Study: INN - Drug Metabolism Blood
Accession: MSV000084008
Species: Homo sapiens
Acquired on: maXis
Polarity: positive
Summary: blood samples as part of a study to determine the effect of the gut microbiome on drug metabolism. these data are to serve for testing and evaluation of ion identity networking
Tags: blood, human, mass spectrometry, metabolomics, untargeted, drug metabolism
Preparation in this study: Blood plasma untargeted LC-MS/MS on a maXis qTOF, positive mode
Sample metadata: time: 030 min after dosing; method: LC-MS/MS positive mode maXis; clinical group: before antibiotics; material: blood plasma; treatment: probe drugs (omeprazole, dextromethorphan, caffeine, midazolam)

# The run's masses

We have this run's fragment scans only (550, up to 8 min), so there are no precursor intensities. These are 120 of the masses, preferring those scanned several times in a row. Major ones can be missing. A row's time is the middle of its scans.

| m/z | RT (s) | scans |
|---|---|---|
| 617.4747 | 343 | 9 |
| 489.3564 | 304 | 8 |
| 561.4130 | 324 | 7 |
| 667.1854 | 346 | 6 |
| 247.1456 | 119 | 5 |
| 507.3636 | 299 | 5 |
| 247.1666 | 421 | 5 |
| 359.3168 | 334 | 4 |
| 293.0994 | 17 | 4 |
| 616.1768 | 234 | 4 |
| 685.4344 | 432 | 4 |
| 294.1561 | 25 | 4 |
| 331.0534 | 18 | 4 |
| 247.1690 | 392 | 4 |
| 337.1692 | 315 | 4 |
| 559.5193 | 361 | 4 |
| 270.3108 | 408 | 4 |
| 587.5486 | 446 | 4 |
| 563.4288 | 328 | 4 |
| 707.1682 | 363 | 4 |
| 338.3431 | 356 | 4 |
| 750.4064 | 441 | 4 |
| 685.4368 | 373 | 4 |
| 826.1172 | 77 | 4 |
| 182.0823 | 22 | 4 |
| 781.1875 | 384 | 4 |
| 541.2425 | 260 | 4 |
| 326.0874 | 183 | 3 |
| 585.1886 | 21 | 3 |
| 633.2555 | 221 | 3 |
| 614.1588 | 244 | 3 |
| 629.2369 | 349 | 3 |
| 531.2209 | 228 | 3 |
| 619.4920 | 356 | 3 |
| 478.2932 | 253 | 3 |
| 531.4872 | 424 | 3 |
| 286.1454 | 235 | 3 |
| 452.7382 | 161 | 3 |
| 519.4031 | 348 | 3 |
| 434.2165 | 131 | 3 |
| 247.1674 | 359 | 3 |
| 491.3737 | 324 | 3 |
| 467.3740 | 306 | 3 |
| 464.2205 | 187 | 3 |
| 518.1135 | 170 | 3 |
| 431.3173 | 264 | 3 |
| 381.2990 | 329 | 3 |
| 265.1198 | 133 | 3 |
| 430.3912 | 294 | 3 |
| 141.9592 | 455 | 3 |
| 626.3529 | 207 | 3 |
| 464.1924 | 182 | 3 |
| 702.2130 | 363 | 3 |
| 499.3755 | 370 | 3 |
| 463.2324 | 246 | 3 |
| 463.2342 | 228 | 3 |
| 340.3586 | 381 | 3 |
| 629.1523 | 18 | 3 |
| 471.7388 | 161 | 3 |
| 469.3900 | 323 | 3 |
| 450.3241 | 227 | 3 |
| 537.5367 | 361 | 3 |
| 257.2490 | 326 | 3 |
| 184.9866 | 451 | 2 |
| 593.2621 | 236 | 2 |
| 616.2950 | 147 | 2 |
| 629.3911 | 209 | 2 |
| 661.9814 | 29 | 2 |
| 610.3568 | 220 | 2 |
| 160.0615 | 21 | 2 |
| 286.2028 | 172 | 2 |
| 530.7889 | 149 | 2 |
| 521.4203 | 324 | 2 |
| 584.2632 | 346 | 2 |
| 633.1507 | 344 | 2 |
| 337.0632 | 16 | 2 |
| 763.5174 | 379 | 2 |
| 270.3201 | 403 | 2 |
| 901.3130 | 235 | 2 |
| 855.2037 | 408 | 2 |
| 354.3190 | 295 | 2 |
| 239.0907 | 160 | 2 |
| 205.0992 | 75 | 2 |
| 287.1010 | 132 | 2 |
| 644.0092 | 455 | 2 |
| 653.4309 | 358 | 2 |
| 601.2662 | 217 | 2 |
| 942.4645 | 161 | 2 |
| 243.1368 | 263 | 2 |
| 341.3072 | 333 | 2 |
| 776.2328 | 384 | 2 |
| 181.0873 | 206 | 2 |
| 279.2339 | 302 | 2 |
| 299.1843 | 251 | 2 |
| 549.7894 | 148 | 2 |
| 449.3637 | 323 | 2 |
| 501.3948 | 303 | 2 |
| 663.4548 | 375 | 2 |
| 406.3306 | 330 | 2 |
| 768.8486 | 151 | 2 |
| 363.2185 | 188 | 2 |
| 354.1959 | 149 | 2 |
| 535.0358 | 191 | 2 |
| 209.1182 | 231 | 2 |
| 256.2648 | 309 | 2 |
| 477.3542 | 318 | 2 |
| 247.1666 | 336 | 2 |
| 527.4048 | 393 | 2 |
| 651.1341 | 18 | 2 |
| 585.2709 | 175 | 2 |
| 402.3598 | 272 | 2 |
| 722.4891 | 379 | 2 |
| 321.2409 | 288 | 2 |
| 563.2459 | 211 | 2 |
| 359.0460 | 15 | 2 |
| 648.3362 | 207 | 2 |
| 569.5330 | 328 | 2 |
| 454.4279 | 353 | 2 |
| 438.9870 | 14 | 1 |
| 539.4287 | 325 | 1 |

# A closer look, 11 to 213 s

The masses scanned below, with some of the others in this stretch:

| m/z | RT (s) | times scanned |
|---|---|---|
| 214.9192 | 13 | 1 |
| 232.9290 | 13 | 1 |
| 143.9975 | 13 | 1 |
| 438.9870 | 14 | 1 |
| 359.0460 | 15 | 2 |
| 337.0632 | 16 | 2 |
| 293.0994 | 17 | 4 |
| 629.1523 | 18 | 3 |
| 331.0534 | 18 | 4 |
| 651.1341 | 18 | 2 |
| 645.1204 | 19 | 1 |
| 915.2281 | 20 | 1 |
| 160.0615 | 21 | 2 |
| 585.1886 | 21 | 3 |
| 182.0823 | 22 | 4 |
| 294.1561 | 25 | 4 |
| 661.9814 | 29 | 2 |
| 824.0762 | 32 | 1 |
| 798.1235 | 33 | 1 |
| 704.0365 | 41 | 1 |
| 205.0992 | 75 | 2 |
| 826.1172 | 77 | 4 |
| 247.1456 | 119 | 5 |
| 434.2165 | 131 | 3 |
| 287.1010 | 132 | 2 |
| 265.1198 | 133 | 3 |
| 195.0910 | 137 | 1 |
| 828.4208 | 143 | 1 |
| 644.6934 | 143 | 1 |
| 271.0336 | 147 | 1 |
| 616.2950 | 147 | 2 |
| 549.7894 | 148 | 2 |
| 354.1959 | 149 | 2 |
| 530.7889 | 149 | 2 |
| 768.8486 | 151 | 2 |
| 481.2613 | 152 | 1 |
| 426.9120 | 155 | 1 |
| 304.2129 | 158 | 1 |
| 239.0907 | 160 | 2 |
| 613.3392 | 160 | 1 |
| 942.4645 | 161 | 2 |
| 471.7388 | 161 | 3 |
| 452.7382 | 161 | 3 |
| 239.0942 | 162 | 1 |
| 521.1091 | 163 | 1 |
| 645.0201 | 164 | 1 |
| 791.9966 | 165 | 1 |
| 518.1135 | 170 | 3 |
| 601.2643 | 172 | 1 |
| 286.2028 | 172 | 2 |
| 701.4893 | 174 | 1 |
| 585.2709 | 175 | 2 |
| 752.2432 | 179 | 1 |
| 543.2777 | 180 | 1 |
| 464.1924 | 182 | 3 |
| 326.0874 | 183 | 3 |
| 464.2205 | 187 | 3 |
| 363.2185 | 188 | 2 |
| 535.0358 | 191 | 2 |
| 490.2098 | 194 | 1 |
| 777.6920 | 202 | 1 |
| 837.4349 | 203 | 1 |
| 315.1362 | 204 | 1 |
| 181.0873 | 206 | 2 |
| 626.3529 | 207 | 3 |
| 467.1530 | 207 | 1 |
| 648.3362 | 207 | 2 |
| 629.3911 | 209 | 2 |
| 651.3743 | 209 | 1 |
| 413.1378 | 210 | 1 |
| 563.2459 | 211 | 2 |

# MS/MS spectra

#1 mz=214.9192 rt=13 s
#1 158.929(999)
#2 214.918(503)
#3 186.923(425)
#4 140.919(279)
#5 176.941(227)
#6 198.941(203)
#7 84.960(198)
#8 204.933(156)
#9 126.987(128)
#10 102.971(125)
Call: Reads as inorganic or metal-containing ion.

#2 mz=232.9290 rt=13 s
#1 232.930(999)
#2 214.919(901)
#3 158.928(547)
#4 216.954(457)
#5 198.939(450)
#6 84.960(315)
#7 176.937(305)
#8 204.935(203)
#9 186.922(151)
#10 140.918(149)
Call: Reads as inorganic or metal-containing ion.

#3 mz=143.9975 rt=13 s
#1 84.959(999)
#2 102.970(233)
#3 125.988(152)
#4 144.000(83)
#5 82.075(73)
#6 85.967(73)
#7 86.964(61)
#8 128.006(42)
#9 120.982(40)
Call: Reads as inorganic or metal-containing ion.

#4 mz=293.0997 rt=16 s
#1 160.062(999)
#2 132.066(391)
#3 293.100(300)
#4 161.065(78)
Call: Neutral formula C10H16N2O8 ([M+H]+); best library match EDTA, SMILES O=C(O)CN(CCN(CC(=O)O)CC(=O)O)CC(=O)O. (Carboxylic acids and derivatives).
Assigned peaks: 293.100 C10H17N2O8+ precursor; 160.062 C6H10NO4+; 132.066 C5H10NO3+

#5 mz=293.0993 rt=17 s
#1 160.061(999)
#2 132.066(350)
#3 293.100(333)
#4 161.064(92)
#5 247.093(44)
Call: [M+H]+, C10H16N2O8, O=C(O)CN(CCN(CC(=O)O)CC(=O)O)CC(=O)O, EDTA [level 2].
Assigned peaks: 293.100 C10H17N2O8+ precursor; 247.093 C9H15N2O6+ loss of CH2O2; 160.061 C6H10NO4+; 132.066 C5H10NO3+

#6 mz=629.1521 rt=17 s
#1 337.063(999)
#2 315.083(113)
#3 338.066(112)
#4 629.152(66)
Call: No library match. Formula candidates: C30H29O15+ 0.33.

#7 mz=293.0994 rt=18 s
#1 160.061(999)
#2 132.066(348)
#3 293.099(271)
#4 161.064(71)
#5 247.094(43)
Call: Neutral formula C10H16N2O8 ([M+H]+); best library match EDTA, SMILES O=C(O)CN(CCN(CC(=O)O)CC(=O)O)CC(=O)O.
Assigned peaks: 293.099 C10H17N2O8+ precursor; 247.094 C9H15N2O6+ loss of CH2O2; 160.061 C6H10NO4+; 132.066 C5H10NO3+

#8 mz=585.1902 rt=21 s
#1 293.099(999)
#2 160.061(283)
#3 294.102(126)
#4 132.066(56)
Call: Elutes with scan 4, and the two masses fit one molecule, C10H16N2O8, as [M+H]+ there and [2M+H]+ here. The ion is then C20H33N4O16+.
Assigned peaks: 160.061 C6H10NO4+; 132.066 C5H10NO3+

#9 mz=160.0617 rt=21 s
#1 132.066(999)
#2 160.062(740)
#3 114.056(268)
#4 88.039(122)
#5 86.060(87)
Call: The ion is C6H10NO4+. Possibly formed in the source.
Assigned peaks: 160.062 C6H10NO4+ precursor; 132.066 C5H10NO3+ loss of CO; 114.056 C5H8NO2+ loss of CH2O2; 88.039 C3H6NO2+ loss of C3H4O2; 86.060 C4H8NO+ loss of C2H2O3

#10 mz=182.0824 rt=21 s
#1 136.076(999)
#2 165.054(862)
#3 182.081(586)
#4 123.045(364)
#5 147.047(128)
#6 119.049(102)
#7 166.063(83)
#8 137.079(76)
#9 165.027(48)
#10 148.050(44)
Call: Tyrosine, C9H11NO3, [M+H]+, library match (level 2). SMILES C(N)(Cc1ccc(O)cc1)C(=O)O A positional isomer or stereoisomer could give the same spectrum. Class: Carboxylic acids and derivatives.
Assigned peaks: 182.081 C9H12NO3+ precursor; 165.054 C9H9O3+ loss of NH3; 136.076 C8H10NO+ loss of CH2O2; 123.045 C7H7O2+ loss of C2H5NO; 119.049 C8H7O+ loss of CH5NO2

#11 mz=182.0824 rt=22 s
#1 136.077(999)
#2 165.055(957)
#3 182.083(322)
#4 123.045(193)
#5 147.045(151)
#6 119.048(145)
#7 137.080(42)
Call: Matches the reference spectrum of Tyrosine. Formula C9H11NO3, ion [M+H]+, structure NC(Cc1ccc(O)cc1)C(=O)O.
Assigned peaks: 182.083 C9H12NO3+ precursor; 165.055 C9H9O3+ loss of NH3; 147.045 C9H7O2+ loss of H2O + NH3; 136.077 C8H10NO+ loss of CH2O2; 123.045 C7H7O2+ loss of C2H5NO; 119.048 C8H7O+ loss of CH5NO2

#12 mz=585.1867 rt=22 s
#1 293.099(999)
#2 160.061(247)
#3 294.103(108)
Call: Appears at about the same time as scan 4, and together they fit one molecule, C10H16N2O8, as [M+H]+ there and [2M+H]+ here. That would make the ion C20H33N4O16+.
Assigned peaks: 160.061 C6H10NO4+

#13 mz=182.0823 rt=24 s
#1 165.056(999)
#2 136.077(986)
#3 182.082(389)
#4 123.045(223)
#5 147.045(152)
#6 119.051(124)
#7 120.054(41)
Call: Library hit: Tyrosine; C9H11NO3; [M+H]+; NC(Cc1ccc(O)cc1)C(=O)O.
Assigned peaks: 182.082 C9H12NO3+ precursor; 165.056 C9H9O3+ loss of NH3; 147.045 C9H7O2+ loss of H2O + NH3; 136.077 C8H10NO+ loss of CH2O2; 123.045 C7H7O2+ loss of C2H5NO

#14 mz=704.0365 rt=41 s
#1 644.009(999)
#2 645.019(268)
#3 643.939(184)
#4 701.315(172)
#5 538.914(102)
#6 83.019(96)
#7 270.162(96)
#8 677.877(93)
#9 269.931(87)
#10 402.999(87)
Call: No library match. Formula candidates: C18H21F3N3O21S+ 1.00. The first would be C18H20F3N3O21S as [M+H]+. Under C18H21F3N3O21S+: fragments: 644.009 C16H17F3N3O19S+, 269.931 C3N3O10S+. Precursor loses C2H4O2 to 644.009.

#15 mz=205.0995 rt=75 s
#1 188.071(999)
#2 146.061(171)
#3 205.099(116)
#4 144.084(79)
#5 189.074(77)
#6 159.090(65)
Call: Likely Tryptophan, NC(Cc1c[nH]c2ccccc12)C(=O)O (C11H12N2O2, [M+H]+).
Possible structures for C11H12N2O2 [M+H]+ (probability): Tryptophan, NC(Cc1c[nH]c2ccccc12)C(=O)O (0.83); not listed (0.17)
Assigned peaks: 205.099 C11H13N2O2+ precursor; 188.071 C11H10NO2+ loss of NH3; 159.090 C10H11N2+ tryptophan immonium; 146.061 C9H8NO+ loss of C2H5NO

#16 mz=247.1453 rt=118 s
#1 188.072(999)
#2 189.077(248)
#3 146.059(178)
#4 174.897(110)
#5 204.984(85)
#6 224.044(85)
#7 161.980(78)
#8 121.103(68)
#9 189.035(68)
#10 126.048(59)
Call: The ion is C14H19N2O2+.
Assigned peaks: 188.072 C11H10NO2+ loss of C3H9N; 146.059 C9H8NO+

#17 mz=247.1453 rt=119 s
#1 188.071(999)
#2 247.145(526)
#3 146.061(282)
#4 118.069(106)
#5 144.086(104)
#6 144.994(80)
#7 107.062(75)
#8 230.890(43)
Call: The ion is C14H19N2O2+.
Assigned peaks: 247.145 C14H19N2O2+ precursor; 188.071 C11H10NO2+ loss of C3H9N; 146.061 C9H8NO+; 107.062 C6H7N2+

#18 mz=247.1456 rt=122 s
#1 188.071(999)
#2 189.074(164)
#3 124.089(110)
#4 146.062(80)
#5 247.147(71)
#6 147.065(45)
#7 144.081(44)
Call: The ion is C14H19N2O2+.
Assigned peaks: 247.147 C14H19N2O2+ precursor; 188.071 C11H10NO2+ loss of C3H9N; 146.062 C9H8NO+; 144.081 C10H10N+

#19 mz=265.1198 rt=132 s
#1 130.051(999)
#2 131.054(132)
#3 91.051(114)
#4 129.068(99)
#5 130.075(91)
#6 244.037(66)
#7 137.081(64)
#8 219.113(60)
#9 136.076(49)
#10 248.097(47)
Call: Phenylacetylglutamine, NC(=O)CCC(NC(=O)Cc1ccccc1)C(=O)O; C13H16N2O4, [M+H]+. No standard was run. Class: Carboxylic acids and derivatives.
Possible structures for C13H16N2O4 [M+H]+ (probability): Phenylacetylglutamine, NC(=O)CCC(NC(=O)Cc1ccccc1)C(=O)O (0.92); not listed (0.08)
Assigned peaks: 219.113 C12H15N2O2+ loss of CH2O2; 137.081 C5H13O4+; 136.076 C8H10NO+; 130.051 C5H8NO3+; 91.051 C2H7N2O2+

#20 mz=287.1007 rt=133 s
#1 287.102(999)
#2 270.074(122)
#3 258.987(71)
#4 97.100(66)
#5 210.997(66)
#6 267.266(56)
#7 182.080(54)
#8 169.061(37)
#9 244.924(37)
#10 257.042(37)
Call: Appears at about the same time as scan 19, and together they fit one molecule, C13H16N2O4, as [M+H]+ there and [M+Na]+ here. Phenylacetylglutamine, NC(=O)CCC(NC(=O)Cc1ccccc1)C(=O)O; C13H16N2O4, [M+Na]+. No standard was run. This scan alone may not settle the call.
Possible structures for C13H16N2O4 [M+Na]+ (probability): Phenylacetylglutamine, NC(=O)CCC(NC(=O)Cc1ccccc1)C(=O)O (0.91); not listed (0.09)
Assigned peaks: 287.102 C13H16N2NaO4+ precursor; 270.074 C13H13NNaO4+ loss of NH3; 97.100 C7H13+

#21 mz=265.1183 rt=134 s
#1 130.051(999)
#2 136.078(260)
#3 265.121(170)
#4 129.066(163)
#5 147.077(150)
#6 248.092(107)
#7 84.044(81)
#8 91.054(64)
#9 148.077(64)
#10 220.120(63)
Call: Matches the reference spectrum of Phenylacetylglutamine. Formula C13H16N2O4, ion [M+H]+, structure NC(=O)CCC(NC(=O)Cc1ccccc1)C(=O)O.
Assigned peaks: 265.121 C13H17N2O4+ precursor; 248.092 C13H14NO4+ loss of NH3; 147.077 C5H11N2O3+; 130.051 C5H8NO3+; 129.066 C5H9N2O2+; 91.054 C7H7+ benzyl/tropylium; 84.044 C4H6NO+

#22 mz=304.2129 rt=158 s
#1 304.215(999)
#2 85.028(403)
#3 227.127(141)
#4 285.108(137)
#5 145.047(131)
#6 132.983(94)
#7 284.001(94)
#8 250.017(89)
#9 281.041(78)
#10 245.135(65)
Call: The ion is C15H30NO5+. This scan alone may not settle the call.

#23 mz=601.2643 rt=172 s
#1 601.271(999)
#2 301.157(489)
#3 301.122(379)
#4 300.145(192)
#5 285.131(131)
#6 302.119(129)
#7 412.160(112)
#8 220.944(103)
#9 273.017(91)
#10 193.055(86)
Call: Likely formula C33H36N4O7 ([M+H]+, ion C33H37N4O7+). This scan alone may not settle the call.
Assigned peaks: 601.271 C33H37N4O7+ precursor; 302.119 C20H16NO2+; 300.145 C14H22NO6+; 193.055 C4H9N4O5+

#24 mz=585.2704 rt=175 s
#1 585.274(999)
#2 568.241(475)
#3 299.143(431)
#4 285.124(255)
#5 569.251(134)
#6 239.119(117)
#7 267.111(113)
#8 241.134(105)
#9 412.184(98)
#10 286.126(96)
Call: Best ion formula, uncertain: C33H37N4O6+. Class: Tetrapyrroles and derivatives.
Possible structures for C33H36N4O6 [M+H]+ (probability): C=CC1=C(C)C(=O)NC1=Cc1[nH]c(Cc2[nH]c(C=C3NC(=O)C(C)=C3C=C)c(C)c2CCC(=O)O)c(CCC(=O)O)c1C (0.14); C=Cc1c(Cc2[nH]c(C=C3NC(=O)C(C)=C3CCC(=O)O)c(C)c2C=C)[nH]c(C=C2NC(=O)C(C)=C2CCC(=O)O)c1C (0.03); C=Cc1c(Cc2[nH]c(C=C3NC(=O)C(CCC(=O)O)=C3C)c(C)c2C=C)[nH]c(C=C2NC(=O)C(CCC(=O)O)=C2C)c1C (0.03); not listed (0.80)
Assigned peaks: 585.274 C33H37N4O6+ precursor; 568.241 C33H34N3O6+ loss of NH3; 412.184 C22H26N3O5+; 285.124 C16H17N2O3+; 241.134 C15H17N2O+; 239.119 C15H15N2O+

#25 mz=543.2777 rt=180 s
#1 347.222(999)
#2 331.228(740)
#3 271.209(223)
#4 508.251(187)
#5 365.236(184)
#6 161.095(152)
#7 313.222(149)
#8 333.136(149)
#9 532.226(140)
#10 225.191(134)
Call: Likely formula C27H42O11 ([M+H]+, ion C27H43O11+). This scan alone may not settle the call.
Possible structures for C27H42O11 [M+H]+ (probability): CC12CCC(OC3OC(C(=O)O)C(O)C(O)C3O)CC1CCC1C2C(=O)CC2(C)C1CCC2(O)C(O)CO (0.12); Cortolone-3-glucuronide, CC12CC(OC3OC(C(=O)O)C(O)C(O)C3O)CCC1CCC1C2C(=O)CC2(C)C1CCC2(O)C(O)CO (0.08); CC12CCC(O)CC1CCC1C2C(O)CC2(C)C1CCC2(O)C(=O)COC1OC(C(=O)O)C(O)C(O)C1O (0.04); not listed (0.76)
Assigned peaks: 365.236 C21H33O5+; 347.222 C21H31O4+; 333.136 C11H25O11+; 331.228 C21H31O3+; 161.095 C11H13O+

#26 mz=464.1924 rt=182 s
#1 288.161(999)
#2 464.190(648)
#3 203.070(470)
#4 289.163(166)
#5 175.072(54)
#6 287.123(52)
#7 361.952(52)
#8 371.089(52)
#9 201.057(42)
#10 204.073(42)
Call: Likely formula C23H29NO9 ([M+H]+, ion C23H30NO9+). Class: Organooxygen compounds.
Possible structures for C23H29NO9 [M+H]+ (probability): COc1cc(C=CC=CC(=O)N2CCCCC2)ccc1OC1OC(C(=O)O)C(O)C(O)C1O (in silico) (0.20); not listed (0.80)
Assigned peaks: 464.190 C23H30NO9+ precursor; 288.161 C17H22NO3+; 203.070 C12H11O3+

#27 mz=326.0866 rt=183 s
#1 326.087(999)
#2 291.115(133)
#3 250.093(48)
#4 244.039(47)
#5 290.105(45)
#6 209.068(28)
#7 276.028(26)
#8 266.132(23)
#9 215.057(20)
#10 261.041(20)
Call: Tentatively Midazolam, Cc1ncc2n1-c1ccc(Cl)cc1C(c1ccccc1F)=NC2 (C18H13ClFN3, [M+H]+).

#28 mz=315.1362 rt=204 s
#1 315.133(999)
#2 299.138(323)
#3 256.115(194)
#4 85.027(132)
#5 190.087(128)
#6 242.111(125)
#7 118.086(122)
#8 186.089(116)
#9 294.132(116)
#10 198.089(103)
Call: Best ion formula, uncertain: C17H19N2O4+. This scan alone may not settle the call.

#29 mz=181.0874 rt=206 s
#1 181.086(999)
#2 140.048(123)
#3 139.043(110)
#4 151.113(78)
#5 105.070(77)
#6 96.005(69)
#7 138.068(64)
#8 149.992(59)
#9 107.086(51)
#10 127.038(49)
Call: Likely formula C10H12O3 ([M+H]+, ion C10H13O3+). This scan alone may not settle the call.
Assigned peaks: 181.086 C10H13O3+ precursor; 127.038 C6H7O3+ loss of C4H6; 107.086 C8H11+ loss of C2H2O3; 105.070 C8H9+ loss of C2H4O3

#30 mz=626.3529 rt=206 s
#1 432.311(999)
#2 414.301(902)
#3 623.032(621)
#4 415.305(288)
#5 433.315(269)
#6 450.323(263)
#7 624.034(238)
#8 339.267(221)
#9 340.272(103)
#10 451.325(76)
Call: Likely formula C32H51NO11 ([M+H]+, ion C32H52NO11+). Class: Steroids and steroid derivatives.
Possible structures for C32H51NO11 [M+H]+ (probability): Glycochenodeoxycholic acid 3-glucuronide, CC(CCC(=O)NCC(=O)O)C1CCC2C3C(O)CC4CC(OC5OC(C(=O)O)C(O)C(O)C5O)CCC4(C)C3CCC12C (0.24); CC(CCC(=O)NCC(=O)O)C1CCC2C3CCC4CC(OC5OC(C(=O)O)C(O)C(O)C5O)CCC4(C)C3CC(O)C12C (in silico) (0.05); not listed (0.71)
Assigned peaks: 450.323 C26H44NO5+; 432.311 C26H42NO4+; 414.301 C26H40NO3+; 339.267 C24H35O+

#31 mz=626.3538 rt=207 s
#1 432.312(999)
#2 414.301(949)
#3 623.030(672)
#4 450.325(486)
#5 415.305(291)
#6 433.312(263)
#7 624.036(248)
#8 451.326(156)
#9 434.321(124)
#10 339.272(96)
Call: Likely formula C32H51NO11 ([M+H]+, ion C32H52NO11+). Class: Steroids and steroid derivatives.
Possible structures for C32H51NO11 [M+H]+ (probability): Glycochenodeoxycholic acid 3-glucuronide, CC(CCC(=O)NCC(=O)O)C1CCC2C3C(O)CC4CC(OC5OC(C(=O)O)C(O)C(O)C5O)CCC4(C)C3CCC12C (0.23); CC(CCC(=O)NCC(=O)O)C1CCC2C3CCC4CC(OC5OC(C(=O)O)C(O)C(O)C5O)CCC4(C)C3CC(O)C12C (in silico) (0.08); not listed (0.69)
Assigned peaks: 450.325 C26H44NO5+; 432.312 C26H42NO4+; 414.301 C26H40NO3+; 339.272 C24H35O+

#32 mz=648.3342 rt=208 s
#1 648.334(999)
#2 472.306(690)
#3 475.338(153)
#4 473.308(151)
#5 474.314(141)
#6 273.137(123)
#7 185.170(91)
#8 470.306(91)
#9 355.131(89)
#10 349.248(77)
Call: Elutes with scan 30, and together they fit one molecule, C32H51NO11, as [M+H]+ there and [M+Na]+ here. That would make the ion C32H51NNaO11+.
Assigned peaks: 648.334 C32H51NNaO11+ precursor; 474.314 C26H45NNaO5+; 349.248 C23H34NaO+

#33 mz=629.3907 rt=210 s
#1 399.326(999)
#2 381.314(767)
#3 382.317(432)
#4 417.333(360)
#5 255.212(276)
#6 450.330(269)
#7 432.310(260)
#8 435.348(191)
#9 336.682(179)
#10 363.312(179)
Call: Best ion formula, uncertain: C33H57O11+.
Possible structures for C33H56O11 [M+H]+ (probability): CC(CC(CC(C)(C)O)OC1OC(C(=O)O)C(O)C(O)C1O)C1CCC2C3C(O)CC4CC(O)CCC4(C)C3CC(O)C12C (0.14); not listed (0.86)
Assigned peaks: 435.348 C27H47O4+; 417.333 C27H45O3+; 399.326 C27H43O2+; 363.312 C20H43O5+; 255.212 C19H27+

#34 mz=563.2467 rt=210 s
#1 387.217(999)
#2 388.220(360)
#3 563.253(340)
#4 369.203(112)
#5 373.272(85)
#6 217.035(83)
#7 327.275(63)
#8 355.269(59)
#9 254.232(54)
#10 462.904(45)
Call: Best ion formula, uncertain: C27H40NaO11+.
Assigned peaks: 217.035 C8H9O7+

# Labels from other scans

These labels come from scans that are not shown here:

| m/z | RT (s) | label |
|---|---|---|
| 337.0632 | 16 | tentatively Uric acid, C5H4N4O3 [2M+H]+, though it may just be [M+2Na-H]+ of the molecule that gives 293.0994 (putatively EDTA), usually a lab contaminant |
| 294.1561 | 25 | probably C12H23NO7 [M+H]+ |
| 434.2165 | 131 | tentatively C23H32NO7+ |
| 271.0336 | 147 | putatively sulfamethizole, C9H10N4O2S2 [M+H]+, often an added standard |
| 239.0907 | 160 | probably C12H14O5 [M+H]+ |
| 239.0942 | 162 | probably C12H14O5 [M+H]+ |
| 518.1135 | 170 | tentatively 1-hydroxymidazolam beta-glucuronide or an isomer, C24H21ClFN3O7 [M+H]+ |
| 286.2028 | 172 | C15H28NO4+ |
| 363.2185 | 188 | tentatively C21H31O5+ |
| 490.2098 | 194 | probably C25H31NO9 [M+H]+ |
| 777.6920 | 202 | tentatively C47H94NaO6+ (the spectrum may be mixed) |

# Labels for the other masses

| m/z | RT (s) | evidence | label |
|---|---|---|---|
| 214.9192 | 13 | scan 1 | probably an inorganic or metal-containing ion |
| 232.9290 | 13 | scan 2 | probably an inorganic or metal-containing ion |
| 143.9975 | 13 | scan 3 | probably an inorganic or metal-containing ion |
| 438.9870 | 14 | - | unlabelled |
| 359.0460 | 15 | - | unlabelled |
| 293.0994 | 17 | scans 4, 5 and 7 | putatively EDTA, C10H16N2O8 [M+H]+, usually a lab contaminant |
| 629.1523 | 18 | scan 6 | unlabelled |
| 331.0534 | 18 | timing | probably [M+K]+ of the molecule that gives 293.0994 (putatively EDTA), usually a lab contaminant |
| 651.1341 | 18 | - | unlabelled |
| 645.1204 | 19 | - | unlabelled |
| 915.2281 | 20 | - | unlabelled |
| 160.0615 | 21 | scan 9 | C6H10NO4+ |
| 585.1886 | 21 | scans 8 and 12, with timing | probably [2M+H]+ of the molecule that gives 293.0994 (putatively EDTA), usually a lab contaminant |
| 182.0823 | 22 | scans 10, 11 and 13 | putatively Tyrosine, C9H11NO3 [M+H]+ |
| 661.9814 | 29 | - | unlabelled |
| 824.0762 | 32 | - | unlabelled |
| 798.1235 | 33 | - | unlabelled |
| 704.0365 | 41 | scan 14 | unlabelled |
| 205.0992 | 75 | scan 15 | likely Tryptophan, C11H12N2O2 [M+H]+ |
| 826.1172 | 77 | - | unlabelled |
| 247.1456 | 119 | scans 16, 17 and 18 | C14H19N2O2+ |
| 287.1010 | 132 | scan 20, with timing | probably [M+Na]+ of the molecule that gives 265.1198 (Phenylacetylglutamine) |
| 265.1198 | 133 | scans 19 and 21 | Phenylacetylglutamine, C13H16N2O4 [M+H]+ |
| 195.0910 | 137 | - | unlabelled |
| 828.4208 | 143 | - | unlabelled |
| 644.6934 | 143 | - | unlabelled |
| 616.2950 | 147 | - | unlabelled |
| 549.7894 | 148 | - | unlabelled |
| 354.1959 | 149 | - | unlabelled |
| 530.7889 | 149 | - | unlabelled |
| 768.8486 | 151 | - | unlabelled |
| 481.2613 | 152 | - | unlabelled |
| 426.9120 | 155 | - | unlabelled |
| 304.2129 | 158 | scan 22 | probably C15H30NO5+ |
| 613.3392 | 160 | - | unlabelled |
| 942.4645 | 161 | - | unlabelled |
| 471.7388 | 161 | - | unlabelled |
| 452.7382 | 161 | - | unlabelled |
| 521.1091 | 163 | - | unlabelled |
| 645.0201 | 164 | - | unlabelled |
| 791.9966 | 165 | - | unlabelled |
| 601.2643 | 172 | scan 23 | probably C33H36N4O7 [M+H]+ |
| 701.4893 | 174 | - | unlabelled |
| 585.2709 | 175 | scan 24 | tentatively C33H37N4O6+ |
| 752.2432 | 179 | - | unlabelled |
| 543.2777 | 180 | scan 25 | probably C27H42O11 [M+H]+ |
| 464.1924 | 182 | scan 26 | probably C23H29NO9 [M+H]+ |
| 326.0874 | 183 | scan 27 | tentatively Midazolam, C18H13ClFN3 [M+H]+ |
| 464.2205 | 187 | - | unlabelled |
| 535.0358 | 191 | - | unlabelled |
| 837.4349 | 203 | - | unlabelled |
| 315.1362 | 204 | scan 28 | tentatively C17H19N2O4+ |
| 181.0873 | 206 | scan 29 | probably C10H12O3 [M+H]+ |
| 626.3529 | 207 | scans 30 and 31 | probably C32H51NO11 [M+H]+ |
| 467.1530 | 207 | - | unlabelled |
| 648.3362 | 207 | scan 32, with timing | probably [M+Na]+ of the molecule that gives 626.3529 (C32H51NO11) |
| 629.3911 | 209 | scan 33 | tentatively C33H57O11+ |
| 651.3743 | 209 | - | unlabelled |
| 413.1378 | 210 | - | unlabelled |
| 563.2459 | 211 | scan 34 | tentatively C27H40NaO11+ |

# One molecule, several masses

- At 17 s, 3 masses probably come from one molecule, putatively EDTA (C10H16N2O8), usually a lab contaminant: 293.0994 [M+H]+, 331.0534 [M+K]+ and 585.1886 [2M+H]+.
- At 133 s, 2 masses probably come from one molecule, Phenylacetylglutamine (C13H16N2O4): 265.1198 [M+H]+ and 287.1010 [M+Na]+.
- At 207 s, 2 masses probably come from one molecule, C32H51NO11: 626.3529 [M+H]+ and 648.3362 [M+Na]+.